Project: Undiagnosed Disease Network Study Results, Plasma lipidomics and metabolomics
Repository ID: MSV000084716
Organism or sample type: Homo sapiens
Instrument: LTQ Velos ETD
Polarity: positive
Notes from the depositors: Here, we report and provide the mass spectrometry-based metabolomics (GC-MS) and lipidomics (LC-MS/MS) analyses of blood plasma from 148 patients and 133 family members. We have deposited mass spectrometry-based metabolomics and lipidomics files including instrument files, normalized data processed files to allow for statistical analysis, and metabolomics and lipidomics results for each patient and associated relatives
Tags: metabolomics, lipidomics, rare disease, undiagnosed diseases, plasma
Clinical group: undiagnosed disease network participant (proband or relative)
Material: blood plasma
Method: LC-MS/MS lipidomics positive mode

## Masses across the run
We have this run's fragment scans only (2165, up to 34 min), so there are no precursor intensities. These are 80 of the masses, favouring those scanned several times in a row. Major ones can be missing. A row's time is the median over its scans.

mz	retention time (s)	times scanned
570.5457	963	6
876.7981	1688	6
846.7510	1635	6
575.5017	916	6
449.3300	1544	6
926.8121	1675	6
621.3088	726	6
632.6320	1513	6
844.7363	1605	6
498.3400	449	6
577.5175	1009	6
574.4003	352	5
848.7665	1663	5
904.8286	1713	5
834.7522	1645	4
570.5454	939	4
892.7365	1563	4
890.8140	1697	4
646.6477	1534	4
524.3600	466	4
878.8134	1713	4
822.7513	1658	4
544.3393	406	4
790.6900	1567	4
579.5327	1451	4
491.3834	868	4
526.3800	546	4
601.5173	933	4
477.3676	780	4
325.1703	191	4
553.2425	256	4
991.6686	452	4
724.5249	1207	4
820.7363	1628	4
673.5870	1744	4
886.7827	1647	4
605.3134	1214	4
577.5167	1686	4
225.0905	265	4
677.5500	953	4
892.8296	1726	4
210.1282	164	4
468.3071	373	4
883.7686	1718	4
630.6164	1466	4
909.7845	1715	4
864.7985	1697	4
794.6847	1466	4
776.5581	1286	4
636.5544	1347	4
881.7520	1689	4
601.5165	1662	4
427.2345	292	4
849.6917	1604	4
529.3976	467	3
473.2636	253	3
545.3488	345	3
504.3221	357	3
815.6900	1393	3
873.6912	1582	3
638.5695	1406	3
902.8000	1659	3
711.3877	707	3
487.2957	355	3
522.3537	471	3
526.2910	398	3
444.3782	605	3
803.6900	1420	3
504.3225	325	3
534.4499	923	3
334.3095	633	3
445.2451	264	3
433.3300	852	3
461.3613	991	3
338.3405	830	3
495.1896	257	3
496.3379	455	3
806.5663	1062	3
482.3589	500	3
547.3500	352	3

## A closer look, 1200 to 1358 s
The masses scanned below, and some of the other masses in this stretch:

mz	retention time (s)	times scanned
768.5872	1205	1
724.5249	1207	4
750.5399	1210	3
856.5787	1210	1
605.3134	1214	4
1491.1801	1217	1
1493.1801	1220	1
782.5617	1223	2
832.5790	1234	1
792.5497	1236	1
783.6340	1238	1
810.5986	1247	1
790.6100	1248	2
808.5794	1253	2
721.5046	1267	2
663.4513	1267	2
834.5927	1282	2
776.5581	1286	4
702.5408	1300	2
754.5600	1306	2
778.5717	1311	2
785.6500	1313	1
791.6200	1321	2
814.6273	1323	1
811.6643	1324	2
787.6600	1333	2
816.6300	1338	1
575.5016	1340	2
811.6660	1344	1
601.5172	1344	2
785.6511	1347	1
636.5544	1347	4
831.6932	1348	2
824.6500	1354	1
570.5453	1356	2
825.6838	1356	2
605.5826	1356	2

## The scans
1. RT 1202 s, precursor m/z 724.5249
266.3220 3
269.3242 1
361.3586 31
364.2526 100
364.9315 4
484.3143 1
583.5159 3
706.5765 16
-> Tentative composition C41H75NO7P+. (p = 0.82) Likely class: Glycerophospholipids.

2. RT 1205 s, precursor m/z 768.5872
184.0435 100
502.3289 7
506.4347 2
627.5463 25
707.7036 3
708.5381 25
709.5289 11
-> Tentative composition C44H83NO7P+. (p = 0.68).
Peak assignments:
  627.5463 C38H76O4P+
  502.3289 C26H49NO6P+

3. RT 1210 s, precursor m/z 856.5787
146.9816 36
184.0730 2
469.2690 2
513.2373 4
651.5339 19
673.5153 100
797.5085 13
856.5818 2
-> A weak lead: PC 40:6, C48H84NO8P, [M+Na]+. (p = 0.61).
Peak assignments:
  856.5818 C48H84NNaO8P+ precursor
  797.5085 C45H75NaO8P+ (loss of C3H9N)
  651.5339 C43H71O4+
  146.9816 C2H5NaO4P+

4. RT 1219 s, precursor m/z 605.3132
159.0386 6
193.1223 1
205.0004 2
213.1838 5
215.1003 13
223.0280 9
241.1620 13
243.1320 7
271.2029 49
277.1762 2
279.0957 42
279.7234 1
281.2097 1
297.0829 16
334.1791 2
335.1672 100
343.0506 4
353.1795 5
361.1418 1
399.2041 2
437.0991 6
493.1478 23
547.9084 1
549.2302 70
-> Composition C33H51O6P2+; not identified further. A better scan would help confirm this.

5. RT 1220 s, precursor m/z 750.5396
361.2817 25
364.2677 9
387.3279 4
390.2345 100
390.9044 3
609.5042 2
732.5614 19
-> Likely the lipid PE 38:4 (C43H78NO8P, [M+H-H2O]+). (p = 0.72)

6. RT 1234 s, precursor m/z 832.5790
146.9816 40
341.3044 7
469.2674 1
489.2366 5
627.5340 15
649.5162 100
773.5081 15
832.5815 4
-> A weak lead: PC 38:4, C46H84NO8P, [M+Na]+. (p = 0.50).
Peak assignments:
  832.5815 C46H84NNaO8P+ precursor
  773.5081 C43H75NaO8P+ (loss of C3H9N)
  627.5340 C41H71O4+
  489.2366 C25H39NaO6P+
  341.3044 C21H41O3+
  146.9816 C2H5NaO4P+

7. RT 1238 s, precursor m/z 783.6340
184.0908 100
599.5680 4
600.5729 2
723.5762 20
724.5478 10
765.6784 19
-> Composition C45H88N2O6P+; not identified further. A better scan would help confirm this. Much of the strong signal is not assigned to this ion.

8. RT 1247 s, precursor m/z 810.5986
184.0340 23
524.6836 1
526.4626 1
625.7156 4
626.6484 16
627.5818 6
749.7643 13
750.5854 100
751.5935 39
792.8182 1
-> Composition C46H85NO8P+; not identified further.

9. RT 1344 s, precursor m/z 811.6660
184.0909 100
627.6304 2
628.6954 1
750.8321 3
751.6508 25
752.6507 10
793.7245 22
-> Tentative composition C47H92N2O6P+. A better scan would help confirm this. Much of the strong signal is not assigned to this ion.

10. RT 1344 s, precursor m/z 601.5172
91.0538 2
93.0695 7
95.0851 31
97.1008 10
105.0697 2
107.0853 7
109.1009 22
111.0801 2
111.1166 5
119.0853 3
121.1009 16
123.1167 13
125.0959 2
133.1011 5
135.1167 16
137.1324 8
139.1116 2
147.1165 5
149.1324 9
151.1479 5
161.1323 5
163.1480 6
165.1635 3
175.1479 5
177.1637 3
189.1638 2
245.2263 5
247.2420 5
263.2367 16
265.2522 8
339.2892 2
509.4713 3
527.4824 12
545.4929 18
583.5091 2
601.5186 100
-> Tentative composition C39H69O4+. (p = 0.85).
Peak assignments:
  601.5186 C39H69O4+ precursor
  583.5091 C39H67O3+ (loss of H2O)
  545.4929 C36H65O3+ (loss of C3H4O)
  527.4824 C36H63O2+ (loss of C3H6O2)
  509.4713 C36H61O+ (loss of C3H8O3)
  339.2892 C21H39O3+
  265.2522 C18H33O+
  263.2367 C18H31O+
  247.2420 C18H31+
  245.2263 C18H29+
  189.1638 C14H21+
  177.1637 C13H21+
  175.1479 C13H19+
  165.1635 C12H21+
  163.1480 C12H19+
  161.1323 C12H17+
  151.1479 C11H19+
  149.1324 C11H17+
  147.1165 C11H15+
  139.1116 C9H15O+
  137.1324 C10H17+
  135.1167 C10H15+
  133.1011 C10H13+
  125.0959 C8H13O+
  123.1167 C9H15+
  121.1009 C9H13+
  119.0853 C9H11+
  111.1166 C8H15+
  111.0801 C7H11O+
  109.1009 C8H13+
  107.0853 C8H11+
  105.0697 C8H9+
  97.1008 C7H13+
  95.0851 C7H11+
  93.0695 C7H9+
  91.0538 C7H7+

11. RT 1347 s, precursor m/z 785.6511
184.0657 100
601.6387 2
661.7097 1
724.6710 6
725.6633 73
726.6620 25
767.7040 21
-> Tentative composition C45H90N2O6P+.

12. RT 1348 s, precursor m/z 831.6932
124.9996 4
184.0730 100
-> C47H96N2O7P+; most likely C47H95N2O7P as [M+H]+. No structure assigned. (p = 0.83).
Peak assignments:
  184.0730 C5H15NO4P+

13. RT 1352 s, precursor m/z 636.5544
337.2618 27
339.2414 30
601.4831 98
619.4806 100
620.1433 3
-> Tentative composition C39H74NO5+. A better scan would help confirm this. Much of the strong signal is not assigned to this ion.

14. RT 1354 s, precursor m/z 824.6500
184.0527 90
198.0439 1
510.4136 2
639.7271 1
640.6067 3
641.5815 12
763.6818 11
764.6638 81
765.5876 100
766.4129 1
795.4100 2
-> Composition C48H91NO7P+; not identified further. (p = 0.91) Likely class: Glycerophospholipids. A better scan would help confirm this.

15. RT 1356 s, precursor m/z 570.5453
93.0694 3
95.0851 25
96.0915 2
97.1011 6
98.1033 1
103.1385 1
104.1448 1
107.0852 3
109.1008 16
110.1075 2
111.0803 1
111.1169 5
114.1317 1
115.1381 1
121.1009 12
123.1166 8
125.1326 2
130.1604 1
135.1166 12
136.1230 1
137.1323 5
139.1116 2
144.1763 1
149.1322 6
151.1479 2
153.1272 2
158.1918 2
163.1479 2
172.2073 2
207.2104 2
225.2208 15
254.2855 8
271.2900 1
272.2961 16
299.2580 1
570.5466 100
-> Tentative composition C35H72NO4+. A better scan would help confirm this. (p = 0.64).
Peak assignments:
  570.5466 C35H72NO4+ precursor
  299.2580 C18H35O3+
  225.2208 C15H29O+
  207.2104 C15H27+
  163.1479 C12H19+
  153.1272 C10H17O+
  151.1479 C11H19+
  149.1322 C11H17+
  139.1116 C9H15O+
  137.1323 C10H17+
  135.1166 C10H15+
  125.1326 C9H17+
  123.1166 C9H15+
  121.1009 C9H13+
  111.1169 C8H15+
  111.0803 C7H11O+
  109.1008 C8H13+
  107.0852 C8H11+
  97.1011 C7H13+
  95.0851 C7H11+
  93.0694 C7H9+

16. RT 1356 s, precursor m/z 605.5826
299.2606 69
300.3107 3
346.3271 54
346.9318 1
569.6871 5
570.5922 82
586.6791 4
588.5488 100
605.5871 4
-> Reads as inorganic or metal-containing ion. (p = 0.80)

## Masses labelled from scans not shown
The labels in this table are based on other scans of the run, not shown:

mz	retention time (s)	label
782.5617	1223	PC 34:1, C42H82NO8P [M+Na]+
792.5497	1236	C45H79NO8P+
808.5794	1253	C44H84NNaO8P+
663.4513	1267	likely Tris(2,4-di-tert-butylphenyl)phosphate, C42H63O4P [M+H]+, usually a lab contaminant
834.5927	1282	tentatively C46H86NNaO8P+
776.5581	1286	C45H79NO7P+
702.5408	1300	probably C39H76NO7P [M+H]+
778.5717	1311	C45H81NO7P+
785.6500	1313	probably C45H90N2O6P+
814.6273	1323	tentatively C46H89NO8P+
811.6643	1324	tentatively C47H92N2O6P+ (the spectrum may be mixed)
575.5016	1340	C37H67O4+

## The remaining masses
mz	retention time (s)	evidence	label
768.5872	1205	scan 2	tentatively C44H83NO7P+
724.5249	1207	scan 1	tentatively C41H75NO7P+
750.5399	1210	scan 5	likely PE 38:4, C43H78NO8P [M+H-H2O]+
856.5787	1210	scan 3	tentatively PC 40:6, C48H84NO8P [M+Na]+
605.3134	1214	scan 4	probably C33H51O6P2+
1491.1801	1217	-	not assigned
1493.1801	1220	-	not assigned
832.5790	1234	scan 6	tentatively PC 38:4, C46H84NO8P [M+Na]+
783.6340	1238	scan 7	probably C45H88N2O6P+ (the spectrum may be mixed)
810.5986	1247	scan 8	probably C46H85NO8P+
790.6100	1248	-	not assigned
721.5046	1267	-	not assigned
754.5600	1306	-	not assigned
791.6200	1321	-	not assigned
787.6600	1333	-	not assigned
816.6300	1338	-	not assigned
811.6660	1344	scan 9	tentatively C47H92N2O6P+ (the spectrum may be mixed)
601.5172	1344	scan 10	tentatively C39H69O4+
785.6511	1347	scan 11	tentatively C45H90N2O6P+
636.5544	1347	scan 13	tentatively C39H74NO5+ (the spectrum may be mixed)
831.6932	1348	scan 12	probably C47H95N2O7P [M+H]+
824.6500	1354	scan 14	probably C48H91NO7P+
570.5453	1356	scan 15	tentatively C35H72NO4+
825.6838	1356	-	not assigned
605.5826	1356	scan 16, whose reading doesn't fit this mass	not assigned